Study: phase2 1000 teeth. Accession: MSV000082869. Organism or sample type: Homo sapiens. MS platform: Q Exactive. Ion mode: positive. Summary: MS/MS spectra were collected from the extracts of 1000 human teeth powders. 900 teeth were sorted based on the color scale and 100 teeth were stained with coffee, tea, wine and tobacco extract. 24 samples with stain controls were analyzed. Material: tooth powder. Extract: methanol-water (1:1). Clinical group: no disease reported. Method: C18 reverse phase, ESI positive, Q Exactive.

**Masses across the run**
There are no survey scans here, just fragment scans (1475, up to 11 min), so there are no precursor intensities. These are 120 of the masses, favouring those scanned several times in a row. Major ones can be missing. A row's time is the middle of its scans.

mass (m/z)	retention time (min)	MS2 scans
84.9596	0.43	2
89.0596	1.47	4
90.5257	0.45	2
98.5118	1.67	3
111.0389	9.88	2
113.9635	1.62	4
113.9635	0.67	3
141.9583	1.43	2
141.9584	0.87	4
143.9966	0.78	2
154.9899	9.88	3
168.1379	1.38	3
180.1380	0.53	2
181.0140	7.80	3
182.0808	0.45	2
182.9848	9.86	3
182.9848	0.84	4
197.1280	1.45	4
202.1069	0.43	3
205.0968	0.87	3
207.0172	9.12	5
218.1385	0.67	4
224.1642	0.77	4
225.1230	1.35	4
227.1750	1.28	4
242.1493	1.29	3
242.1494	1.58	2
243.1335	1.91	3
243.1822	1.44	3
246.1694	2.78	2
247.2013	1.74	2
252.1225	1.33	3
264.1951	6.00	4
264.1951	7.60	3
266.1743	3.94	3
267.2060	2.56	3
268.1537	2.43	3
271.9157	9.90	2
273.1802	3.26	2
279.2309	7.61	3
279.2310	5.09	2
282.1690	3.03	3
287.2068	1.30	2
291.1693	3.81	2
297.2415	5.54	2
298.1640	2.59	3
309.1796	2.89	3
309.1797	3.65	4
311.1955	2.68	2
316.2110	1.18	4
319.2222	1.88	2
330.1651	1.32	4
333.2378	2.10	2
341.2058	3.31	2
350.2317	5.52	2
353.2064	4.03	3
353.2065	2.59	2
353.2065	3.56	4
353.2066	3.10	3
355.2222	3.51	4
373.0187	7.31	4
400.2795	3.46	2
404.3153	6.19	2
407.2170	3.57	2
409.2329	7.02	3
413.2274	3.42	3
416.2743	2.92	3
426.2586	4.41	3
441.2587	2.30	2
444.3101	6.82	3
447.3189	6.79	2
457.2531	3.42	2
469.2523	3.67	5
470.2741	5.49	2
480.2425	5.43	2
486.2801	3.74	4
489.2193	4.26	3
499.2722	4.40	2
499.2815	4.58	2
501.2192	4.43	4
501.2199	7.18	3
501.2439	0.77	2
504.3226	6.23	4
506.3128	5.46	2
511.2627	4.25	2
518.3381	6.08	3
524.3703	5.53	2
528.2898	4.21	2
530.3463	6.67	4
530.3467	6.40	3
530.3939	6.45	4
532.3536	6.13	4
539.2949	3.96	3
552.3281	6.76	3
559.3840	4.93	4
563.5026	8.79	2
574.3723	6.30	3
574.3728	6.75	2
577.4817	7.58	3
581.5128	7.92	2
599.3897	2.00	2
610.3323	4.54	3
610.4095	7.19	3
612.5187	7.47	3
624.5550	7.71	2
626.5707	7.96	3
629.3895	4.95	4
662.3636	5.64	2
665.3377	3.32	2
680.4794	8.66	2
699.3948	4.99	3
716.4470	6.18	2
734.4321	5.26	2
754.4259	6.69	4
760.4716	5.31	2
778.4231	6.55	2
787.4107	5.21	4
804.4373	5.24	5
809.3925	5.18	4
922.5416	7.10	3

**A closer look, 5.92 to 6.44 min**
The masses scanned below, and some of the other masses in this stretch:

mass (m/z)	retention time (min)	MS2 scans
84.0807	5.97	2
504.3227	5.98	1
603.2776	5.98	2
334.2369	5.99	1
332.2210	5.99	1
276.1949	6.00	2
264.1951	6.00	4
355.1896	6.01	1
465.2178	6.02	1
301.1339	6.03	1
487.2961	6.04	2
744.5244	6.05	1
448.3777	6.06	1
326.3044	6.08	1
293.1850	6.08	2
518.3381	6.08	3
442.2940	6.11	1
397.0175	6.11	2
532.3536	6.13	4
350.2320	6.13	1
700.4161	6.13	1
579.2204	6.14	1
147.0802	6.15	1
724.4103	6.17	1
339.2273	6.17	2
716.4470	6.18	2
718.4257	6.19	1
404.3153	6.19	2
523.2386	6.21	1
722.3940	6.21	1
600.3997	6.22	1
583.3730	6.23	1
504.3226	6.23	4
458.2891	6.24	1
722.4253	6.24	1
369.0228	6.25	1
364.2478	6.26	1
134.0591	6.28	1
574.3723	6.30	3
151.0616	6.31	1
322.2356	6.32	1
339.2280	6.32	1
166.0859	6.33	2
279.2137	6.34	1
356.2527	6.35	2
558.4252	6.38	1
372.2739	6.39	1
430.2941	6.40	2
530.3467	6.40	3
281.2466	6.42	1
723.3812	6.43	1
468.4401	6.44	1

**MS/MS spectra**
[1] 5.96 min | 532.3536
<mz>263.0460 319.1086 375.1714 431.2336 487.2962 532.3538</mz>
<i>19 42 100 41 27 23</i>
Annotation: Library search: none. Ranked ion formulas (unconfirmed): C31H51NO4P+, score 0.37. Neutral losses: C2H7N to 487.2962.

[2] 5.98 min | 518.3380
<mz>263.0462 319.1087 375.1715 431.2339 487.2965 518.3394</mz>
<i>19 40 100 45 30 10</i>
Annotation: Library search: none. Ranked ion formulas (unconfirmed): C30H49NO4P+, score 0.42. Neutral losses: CH5N to 487.2965.

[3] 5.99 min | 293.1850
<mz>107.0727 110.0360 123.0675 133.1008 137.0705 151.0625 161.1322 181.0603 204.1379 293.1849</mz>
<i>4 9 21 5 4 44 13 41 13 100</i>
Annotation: C16H25N2O3+; most likely C16H24N2O3 as [M+H]+. No structure assigned. Confidence 0.84. Likely class: Benzene and substituted derivatives.
Peak formulas, by exact mass: 110.0360 C6H6O2+•; 123.0675 C7H9NO+•; 133.1008 C10H13+; 137.0705 C7H9N2O+; 151.0625 C8H9NO2+•; 161.1322 C12H17+; 181.0603 C8H9N2O3+; 204.1379 C13H18NO+; 293.1849 C16H25N2O3+ (precursor)
Candidates for C16H24N2O3 [M+H]+, with the chance of each: 2-ethylhexyl 4-[methyl(nitroso)amino]benzoate, CCCCC(CC)COC(=O)c1ccc(N(C)N=O)cc1 (0.43); CCCCCCCCOC(=O)c1ccc(N(C)N=O)cc1 (in silico) (0.06); something else (0.51)

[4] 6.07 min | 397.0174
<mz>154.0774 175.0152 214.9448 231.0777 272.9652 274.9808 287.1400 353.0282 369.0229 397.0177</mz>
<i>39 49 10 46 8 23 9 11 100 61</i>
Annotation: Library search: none. No formula scored well. Neutral losses: CO to 369.0229, CO2 to 353.0282.

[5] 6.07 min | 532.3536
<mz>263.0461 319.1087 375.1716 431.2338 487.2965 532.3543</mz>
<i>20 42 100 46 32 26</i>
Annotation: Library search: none. Ranked ion formulas (unconfirmed): C31H51NO4P+, score 0.35. Neutral losses: C2H7N to 487.2965.

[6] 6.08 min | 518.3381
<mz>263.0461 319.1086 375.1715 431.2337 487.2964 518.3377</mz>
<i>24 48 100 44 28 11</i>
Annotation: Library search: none. Ranked ion formulas (unconfirmed): C30H49NO4P+, score 0.32. Neutral losses: CH5N to 487.2964.

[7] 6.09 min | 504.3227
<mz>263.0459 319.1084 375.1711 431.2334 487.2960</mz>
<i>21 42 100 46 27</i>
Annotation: Tentatively CC(C)(C)c1cc2c(c(C(C)(C)C)c1)OP(=O)(O)Oc1c(cc(C(C)(C)C)cc1C(C)(C)C)C2 (C29H43O4P, [M+NH4]+). Confidence 0.63.
Peak formulas, by exact mass: 263.0459 C13H12O4P+; 319.1084 C17H20O4P+; 375.1711 C21H28O4P+; 431.2334 C25H36O4P+; 487.2960 C29H44O4P+
Candidates for C29H43O4P [M+NH4]+, with the chance of each: CC(C)(C)c1cc2c(c(C(C)(C)C)c1)OP(=O)(O)Oc1c(cc(C(C)(C)C)cc1C(C)(C)C)C2 (0.63); something else (0.37)

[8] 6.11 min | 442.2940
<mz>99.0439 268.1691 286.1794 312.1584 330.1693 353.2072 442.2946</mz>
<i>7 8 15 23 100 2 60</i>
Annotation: C27H40NO4+; most likely C27H39NO4 as [M+H]+. No structure assigned. Confidence 0.72. Likely class: Indoles and derivatives.
Peak formulas, by exact mass: 99.0439 C5H7O2+; 268.1691 C18H22NO+; 286.1794 C18H24NO2+; 312.1584 C19H22NO3+; 330.1693 C19H24NO4+; 442.2946 C27H40NO4+ (precursor)

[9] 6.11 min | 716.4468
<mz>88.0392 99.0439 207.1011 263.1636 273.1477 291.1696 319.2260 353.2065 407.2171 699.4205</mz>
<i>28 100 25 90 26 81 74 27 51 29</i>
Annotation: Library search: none. Ranked ion formulas (unconfirmed): C39H62N3O9+, score 0.39. Neutral losses: NH3 to 699.4205. Low-mass fragments fit 99.0439 C5H7O2+, 88.0392 C3H6NO2+.

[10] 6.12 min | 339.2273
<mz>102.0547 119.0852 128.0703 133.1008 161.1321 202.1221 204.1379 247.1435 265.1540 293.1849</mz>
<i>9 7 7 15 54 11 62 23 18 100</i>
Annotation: C18H31N2O4+; most likely C18H30N2O4 as [M+H]+. No structure assigned. Confidence 0.72.
Peak formulas, by exact mass: 102.0547 C4H8NO2+; 119.0852 C9H11+; 128.0703 C6H10NO2+; 133.1008 C10H13+; 161.1321 C12H17+; 204.1379 C13H18NO+; 265.1540 C14H21N2O3+; 293.1849 C16H25N2O3+

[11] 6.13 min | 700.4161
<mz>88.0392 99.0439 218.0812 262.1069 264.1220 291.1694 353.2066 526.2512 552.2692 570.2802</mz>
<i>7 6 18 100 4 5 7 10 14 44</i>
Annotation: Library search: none. No formula scored well. Low-mass fragments fit 99.0439 C5H7O2+, 88.0392 C3H6NO2+.

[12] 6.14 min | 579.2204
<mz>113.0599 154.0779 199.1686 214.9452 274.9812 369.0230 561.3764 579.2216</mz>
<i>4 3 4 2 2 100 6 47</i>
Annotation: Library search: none. Ranked ion formulas (unconfirmed): C32H35O10+, score 0.73. The first would be C32H34O10 as [M+H]+. If C32H35O10+: fragments: 199.1686 C12H23O2+, 113.0599 C6H9O2+.

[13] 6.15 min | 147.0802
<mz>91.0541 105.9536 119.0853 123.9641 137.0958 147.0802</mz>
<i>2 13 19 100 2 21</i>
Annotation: Tentative composition C10H11O+. Some main peaks are unassigned, so the spectrum may be mixed.

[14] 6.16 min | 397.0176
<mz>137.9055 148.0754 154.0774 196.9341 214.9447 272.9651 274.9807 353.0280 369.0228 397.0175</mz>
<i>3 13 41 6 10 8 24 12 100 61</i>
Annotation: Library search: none. Ranked ion formulas (unconfirmed): C19H14BrN2O3+, score 0.18. Neutral losses: CO to 369.0228, CO2 to 353.0280.

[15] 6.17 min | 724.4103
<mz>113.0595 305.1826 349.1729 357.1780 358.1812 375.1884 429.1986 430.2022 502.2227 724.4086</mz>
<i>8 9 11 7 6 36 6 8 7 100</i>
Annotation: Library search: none. No formula scored well. Low-mass fragments fit 113.0595 C6H9O2+.

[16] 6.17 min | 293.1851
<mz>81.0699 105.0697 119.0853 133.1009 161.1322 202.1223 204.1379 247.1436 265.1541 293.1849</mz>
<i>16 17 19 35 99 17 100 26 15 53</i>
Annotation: Tentative composition C16H25N2O3+. Confidence 0.56.
Peak formulas, by exact mass: 81.0699 C6H9+; 105.0697 C8H9+; 119.0853 C9H11+; 133.1009 C10H13+; 161.1322 C12H17+; 202.1223 C13H16NO+; 204.1379 C13H18NO+; 247.1436 C14H19N2O2+; 265.1541 C14H21N2O3+; 293.1849 C16H25N2O3+ (precursor)

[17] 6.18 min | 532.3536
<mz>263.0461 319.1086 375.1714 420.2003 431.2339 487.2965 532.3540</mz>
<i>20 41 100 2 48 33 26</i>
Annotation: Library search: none. Ranked ion formulas (unconfirmed): C31H51NO4P+, score 0.36. Neutral losses: C2H7N to 487.2965.

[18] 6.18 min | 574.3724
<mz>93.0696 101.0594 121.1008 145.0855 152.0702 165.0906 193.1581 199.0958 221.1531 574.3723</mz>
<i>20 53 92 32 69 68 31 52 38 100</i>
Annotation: Tentative composition C33H52NO7+. Confidence 0.78.
Peak formulas, by exact mass: 93.0696 C7H9+; 101.0594 C5H9O2+; 121.1008 C9H13+; 145.0855 C7H13O3+; 152.0702 C8H10NO2+; 165.0906 C10H13O2+; 193.1581 C13H21O+; 199.0958 C10H15O4+; 221.1531 C14H21O2+; 574.3723 C33H52NO7+ (precursor)

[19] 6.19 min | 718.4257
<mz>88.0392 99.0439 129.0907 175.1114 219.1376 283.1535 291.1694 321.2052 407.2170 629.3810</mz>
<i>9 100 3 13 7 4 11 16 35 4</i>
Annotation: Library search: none. No formula scored well. Low-mass fragments fit 99.0439 C5H7O2+, 88.0392 C3H6NO2+.

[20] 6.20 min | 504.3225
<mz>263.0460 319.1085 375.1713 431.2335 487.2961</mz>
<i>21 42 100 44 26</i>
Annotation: Tentatively CC(C)(C)c1cc2c(c(C(C)(C)C)c1)OP(=O)(O)Oc1c(cc(C(C)(C)C)cc1C(C)(C)C)C2 (C29H43O4P, [M+NH4]+). Confidence 0.63.
Peak formulas, by exact mass: 263.0460 C13H12O4P+; 319.1085 C17H20O4P+; 375.1713 C21H28O4P+; 431.2335 C25H36O4P+; 487.2961 C29H44O4P+
Candidates for C29H43O4P [M+NH4]+, with the chance of each: CC(C)(C)c1cc2c(c(C(C)(C)C)c1)OP(=O)(O)Oc1c(cc(C(C)(C)C)cc1C(C)(C)C)C2 (0.63); something else (0.37)

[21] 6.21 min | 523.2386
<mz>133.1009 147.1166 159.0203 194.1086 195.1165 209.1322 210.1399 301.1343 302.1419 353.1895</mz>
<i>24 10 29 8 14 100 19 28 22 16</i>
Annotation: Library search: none. No formula scored well. Low-mass fragments fit 147.1166 C11H15+, 133.1009 C10H13+.

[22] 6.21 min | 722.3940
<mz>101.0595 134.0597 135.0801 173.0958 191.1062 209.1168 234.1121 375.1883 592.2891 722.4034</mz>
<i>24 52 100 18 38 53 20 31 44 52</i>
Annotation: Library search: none. Ranked ion formulas (unconfirmed): C34H60NO15+, score 0.58. If C34H60NO15+: assigned product ions: 234.1121 C13H16NO3+, 209.1168 C12H17O3+, 191.1062 C12H15O2+, 173.0958 C12H13O+, 135.0801 C9H11O+, 101.0595 C5H9O2+.

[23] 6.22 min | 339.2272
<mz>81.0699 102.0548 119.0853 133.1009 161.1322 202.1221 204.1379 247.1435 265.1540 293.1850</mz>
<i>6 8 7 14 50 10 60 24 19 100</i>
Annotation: C18H31N2O4+; most likely C18H30N2O4 as [M+H]+. No structure assigned. Confidence 0.72.
Peak formulas, by exact mass: 81.0699 C6H9+; 102.0548 C4H8NO2+; 119.0853 C9H11+; 133.1009 C10H13+; 161.1322 C12H17+; 204.1379 C13H18NO+; 265.1540 C14H21N2O3+; 293.1850 C16H25N2O3+

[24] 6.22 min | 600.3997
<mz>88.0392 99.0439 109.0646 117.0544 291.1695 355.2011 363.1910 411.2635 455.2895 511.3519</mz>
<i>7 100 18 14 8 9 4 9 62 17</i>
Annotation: Tentative composition C34H54N3O6+. Confidence 0.51.
Peak formulas, by exact mass: 88.0392 C3H6NO2+; 99.0439 C5H7O2+; 109.0646 C7H9O+; 117.0544 C5H9O3+; 291.1695 C16H23N2O3+; 355.2011 C21H27N2O3+; 363.1910 C19H27N2O5+; 411.2635 C25H35N2O3+; 455.2895 C27H39N2O4+; 511.3519 C31H47N2O4+

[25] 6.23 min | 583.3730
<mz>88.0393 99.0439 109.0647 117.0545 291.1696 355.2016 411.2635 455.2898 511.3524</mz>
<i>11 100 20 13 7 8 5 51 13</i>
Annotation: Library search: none. Ranked ion formulas (unconfirmed): C34H51N2O6+, score 0.41. Low-mass fragments fit 117.0545 C5H9O3+, 109.0647 C7H9O+, 99.0439 C5H7O2+, 88.0393 C3H6NO2+.

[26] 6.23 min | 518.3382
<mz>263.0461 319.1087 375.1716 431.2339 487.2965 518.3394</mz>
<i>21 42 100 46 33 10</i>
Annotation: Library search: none. Ranked ion formulas (unconfirmed): C30H49NO4P+, score 0.39. Neutral losses: CH5N to 487.2965.

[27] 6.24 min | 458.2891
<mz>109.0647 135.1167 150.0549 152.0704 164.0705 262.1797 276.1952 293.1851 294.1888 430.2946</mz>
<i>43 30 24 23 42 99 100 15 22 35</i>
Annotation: Composition C27H40NO5+; not identified further. Confidence 0.91.
Peak formulas, by exact mass: 109.0647 C7H9O+; 135.1167 C10H15+; 150.0549 C8H8NO2+; 152.0704 C8H10NO2+; 164.0705 C9H10NO2+; 262.1797 C16H24NO2+; 276.1952 C17H26NO2+; 430.2946 C26H40NO4+

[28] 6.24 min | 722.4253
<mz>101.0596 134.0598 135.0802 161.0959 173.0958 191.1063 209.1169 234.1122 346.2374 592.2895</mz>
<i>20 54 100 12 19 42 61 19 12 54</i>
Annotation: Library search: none. Ranked ion formulas (unconfirmed): C42H60NO9+, score 0.37. Low-mass fragments fit 135.0802 C9H11O+, 101.0596 C5H9O2+.

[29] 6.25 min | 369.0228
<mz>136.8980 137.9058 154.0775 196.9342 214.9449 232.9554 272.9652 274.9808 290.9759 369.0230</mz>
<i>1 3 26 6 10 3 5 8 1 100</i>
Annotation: Likely inorganic or metal-containing ion. Confidence 0.80.

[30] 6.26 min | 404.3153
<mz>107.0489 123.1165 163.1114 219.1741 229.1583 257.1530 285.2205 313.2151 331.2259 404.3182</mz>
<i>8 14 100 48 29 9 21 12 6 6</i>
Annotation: C25H42NO3+; most likely C25H38O3 as [M+NH4]+. No structure assigned. Confidence 0.75.
Peak formulas, by exact mass: 107.0489 C7H7O+; 123.1165 C9H15+; 163.1114 C11H15O+; 219.1741 C15H23O+; 229.1583 C16H21O+; 285.2205 C20H29O+; 331.2259 C21H31O3+; 404.3182 C25H42NO3+ (precursor)

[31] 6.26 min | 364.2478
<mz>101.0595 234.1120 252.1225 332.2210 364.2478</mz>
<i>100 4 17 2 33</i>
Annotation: Composition C21H34NO4+; not identified further. Confidence 0.99.
Peak formulas, by exact mass: 101.0595 C5H9O2+; 234.1120 C13H16NO3+; 252.1225 C13H18NO4+; 364.2478 C21H34NO4+ (precursor)

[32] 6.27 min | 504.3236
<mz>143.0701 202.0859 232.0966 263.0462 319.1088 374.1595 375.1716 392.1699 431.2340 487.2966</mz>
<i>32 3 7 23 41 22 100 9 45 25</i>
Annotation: Tentatively CC(C)(C)c1cc2c(c(C(C)(C)C)c1)OP(=O)(O)Oc1c(cc(C(C)(C)C)cc1C(C)(C)C)C2 (C29H43O4P, [M+NH4]+). Confidence 0.61.
Peak formulas, by exact mass: 263.0462 C13H12O4P+; 319.1088 C17H20O4P+; 375.1716 C21H28O4P+; 431.2340 C25H36O4P+; 487.2966 C29H44O4P+
Candidates for C29H43O4P [M+NH4]+, with the chance of each: CC(C)(C)c1cc2c(c(C(C)(C)C)c1)OP(=O)(O)Oc1c(cc(C(C)(C)C)cc1C(C)(C)C)C2 (0.61); something else (0.39)

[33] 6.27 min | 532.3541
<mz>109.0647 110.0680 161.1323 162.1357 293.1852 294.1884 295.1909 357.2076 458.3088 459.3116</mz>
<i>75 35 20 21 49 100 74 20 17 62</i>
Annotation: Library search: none. No formula scored well. Low-mass fragments fit 161.1323 C12H17+, 109.0647 C7H9O+.

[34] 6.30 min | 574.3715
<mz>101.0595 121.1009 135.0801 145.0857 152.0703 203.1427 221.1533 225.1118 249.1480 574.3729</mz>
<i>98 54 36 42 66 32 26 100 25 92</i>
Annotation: C33H52NO7+; most likely C33H51NO7 as [M+H]+. No structure assigned. Confidence 0.75.
Peak formulas, by exact mass: 101.0595 C5H9O2+; 121.1009 C9H13+; 135.0801 C9H11O+; 145.0857 C7H13O3+; 152.0703 C8H10NO2+; 203.1427 C14H19O+; 221.1533 C14H21O2+; 225.1118 C12H17O4+; 249.1480 C15H21O3+; 574.3729 C33H52NO7+ (precursor)

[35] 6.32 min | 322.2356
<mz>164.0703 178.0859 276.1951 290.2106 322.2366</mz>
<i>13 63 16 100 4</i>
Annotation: Tentative composition C19H32NO3+. Confidence 0.85.
Peak formulas, by exact mass: 164.0703 C9H10NO2+; 178.0859 C10H12NO2+; 276.1951 C17H26NO2+; 290.2106 C18H28NO2+; 322.2366 C19H32NO3+ (precursor)

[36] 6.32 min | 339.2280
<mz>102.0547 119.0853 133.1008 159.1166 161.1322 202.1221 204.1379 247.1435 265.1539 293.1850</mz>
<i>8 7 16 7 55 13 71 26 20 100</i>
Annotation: C18H31N2O4+; most likely C18H30N2O4 as [M+H]+. No structure assigned. Confidence 0.72.
Peak formulas, by exact mass: 102.0547 C4H8NO2+; 119.0853 C9H11+; 133.1008 C10H13+; 159.1166 C12H15+; 161.1322 C12H17+; 204.1379 C13H18NO+; 265.1539 C14H21N2O3+; 293.1850 C16H25N2O3+

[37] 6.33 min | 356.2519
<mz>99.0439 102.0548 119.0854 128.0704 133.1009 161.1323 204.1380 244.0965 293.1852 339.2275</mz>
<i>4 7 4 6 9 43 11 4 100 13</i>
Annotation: C18H34N3O4+; most likely C18H30N2O4 as [M+NH4]+. No structure assigned. Confidence 0.71.
Peak formulas, by exact mass: 102.0548 C4H8NO2+; 119.0854 C9H11+; 128.0704 C6H10NO2+; 133.1009 C10H13+; 161.1323 C12H17+; 293.1852 C16H25N2O3+; 339.2275 C18H31N2O4+

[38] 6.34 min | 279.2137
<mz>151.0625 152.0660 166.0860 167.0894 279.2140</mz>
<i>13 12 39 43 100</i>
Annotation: Composition C17H28NO2+; not identified further. The selected precursor is its M+1 isotope peak.

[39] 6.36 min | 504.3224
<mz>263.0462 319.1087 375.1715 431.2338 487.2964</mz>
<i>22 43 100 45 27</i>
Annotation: Tentatively CC(C)(C)c1cc2c(c(C(C)(C)C)c1)OP(=O)(O)Oc1c(cc(C(C)(C)C)cc1C(C)(C)C)C2 (C29H43O4P, [M+NH4]+). Confidence 0.63.
Peak formulas, by exact mass: 263.0462 C13H12O4P+; 319.1087 C17H20O4P+; 375.1715 C21H28O4P+; 431.2338 C25H36O4P+; 487.2964 C29H44O4P+
Candidates for C29H43O4P [M+NH4]+, with the chance of each: CC(C)(C)c1cc2c(c(C(C)(C)C)c1)OP(=O)(O)Oc1c(cc(C(C)(C)C)cc1C(C)(C)C)C2 (0.63); something else (0.37)

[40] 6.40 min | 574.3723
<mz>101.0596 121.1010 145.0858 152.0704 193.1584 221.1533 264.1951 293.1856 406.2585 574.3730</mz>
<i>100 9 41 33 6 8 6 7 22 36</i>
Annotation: C33H52NO7+; most likely C33H51NO7 as [M+H]+. No structure assigned. Confidence 0.76.
Peak formulas, by exact mass: 101.0596 C5H9O2+; 121.1010 C9H13+; 145.0858 C7H13O3+; 152.0704 C8H10NO2+; 193.1584 C13H21O+; 221.1533 C14H21O2+; 264.1951 C16H26NO2+; 406.2585 C23H36NO5+; 574.3730 C33H52NO7+ (precursor)

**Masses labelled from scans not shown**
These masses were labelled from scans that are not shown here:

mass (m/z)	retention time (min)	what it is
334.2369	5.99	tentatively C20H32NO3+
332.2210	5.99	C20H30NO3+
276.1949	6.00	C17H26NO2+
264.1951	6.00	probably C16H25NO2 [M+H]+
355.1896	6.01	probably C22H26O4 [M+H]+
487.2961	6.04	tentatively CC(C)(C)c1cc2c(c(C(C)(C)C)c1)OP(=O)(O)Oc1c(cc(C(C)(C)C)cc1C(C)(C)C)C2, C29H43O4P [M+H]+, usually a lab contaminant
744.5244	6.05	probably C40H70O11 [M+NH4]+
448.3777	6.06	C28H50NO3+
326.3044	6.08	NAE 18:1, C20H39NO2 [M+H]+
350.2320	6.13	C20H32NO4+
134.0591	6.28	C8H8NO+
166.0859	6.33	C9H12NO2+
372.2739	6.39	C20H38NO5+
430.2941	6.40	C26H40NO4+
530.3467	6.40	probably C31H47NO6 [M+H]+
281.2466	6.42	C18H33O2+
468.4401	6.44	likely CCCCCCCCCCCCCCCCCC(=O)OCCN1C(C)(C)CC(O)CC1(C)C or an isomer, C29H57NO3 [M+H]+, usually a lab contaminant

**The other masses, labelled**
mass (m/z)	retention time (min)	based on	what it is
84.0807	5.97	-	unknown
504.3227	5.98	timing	probably [M+NH4]+ of the molecule that gives 487.2961 (C29H43O4P), usually a lab contaminant
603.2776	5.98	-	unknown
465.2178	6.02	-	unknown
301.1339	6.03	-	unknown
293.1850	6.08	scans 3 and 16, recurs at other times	probably C16H24N2O3 [M+H]+ (perhaps background, or a peak's tail)
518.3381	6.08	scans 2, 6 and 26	unknown
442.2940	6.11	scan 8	probably C27H39NO4 [M+H]+
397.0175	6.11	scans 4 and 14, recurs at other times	unknown (perhaps background, or a peak's tail)
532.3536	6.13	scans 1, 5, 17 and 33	unknown
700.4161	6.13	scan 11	unknown
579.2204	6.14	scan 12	unknown
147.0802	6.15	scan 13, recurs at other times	tentatively C10H11O+ (the spectrum may be mixed) (perhaps background, or a peak's tail)
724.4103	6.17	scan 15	unknown
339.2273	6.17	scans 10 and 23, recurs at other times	probably C18H30N2O4 [M+H]+ (perhaps background, or a peak's tail)
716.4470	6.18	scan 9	unknown
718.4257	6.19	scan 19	unknown
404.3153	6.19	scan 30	probably C25H38O3 [M+NH4]+
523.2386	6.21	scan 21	unknown
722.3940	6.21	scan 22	unknown
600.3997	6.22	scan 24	tentatively C34H54N3O6+
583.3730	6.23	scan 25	unknown
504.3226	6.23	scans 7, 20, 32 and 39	tentatively CC(C)(C)c1cc2c(c(C(C)(C)C)c1)OP(=O)(O)Oc1c(cc(C(C)(C)C)cc1C(C)(C)C)C2, C29H43O4P [M+NH4]+, usually a lab contaminant
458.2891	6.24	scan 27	C27H40NO5+
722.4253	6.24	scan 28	unknown
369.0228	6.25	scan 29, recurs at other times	probably an inorganic or metal-containing ion (perhaps background, or a peak's tail)
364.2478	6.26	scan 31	C21H34NO4+
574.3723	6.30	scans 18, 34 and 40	probably C33H51NO7 [M+H]+
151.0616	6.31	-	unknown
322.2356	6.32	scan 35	tentatively C19H32NO3+
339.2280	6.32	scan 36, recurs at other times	probably C18H30N2O4 [M+H]+ (perhaps background, or a peak's tail)
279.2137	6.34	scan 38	perhaps an isotope peak of C17H28NO2+
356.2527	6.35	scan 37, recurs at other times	probably C18H30N2O4 [M+NH4]+ (perhaps background, or a peak's tail)
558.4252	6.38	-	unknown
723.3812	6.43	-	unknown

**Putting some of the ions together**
- At 6.04 min, 2 masses probably come from one molecule, tentatively CC(C)(C)c1cc2c(c(C(C)(C)C)c1)OP(=O)(O)Oc1c(cc(C(C)(C)C)cc1C(C)(C)C)C2 (C29H43O4P), usually a lab contaminant: 487.2961 [M+H]+ and 504.3227 [M+NH4]+.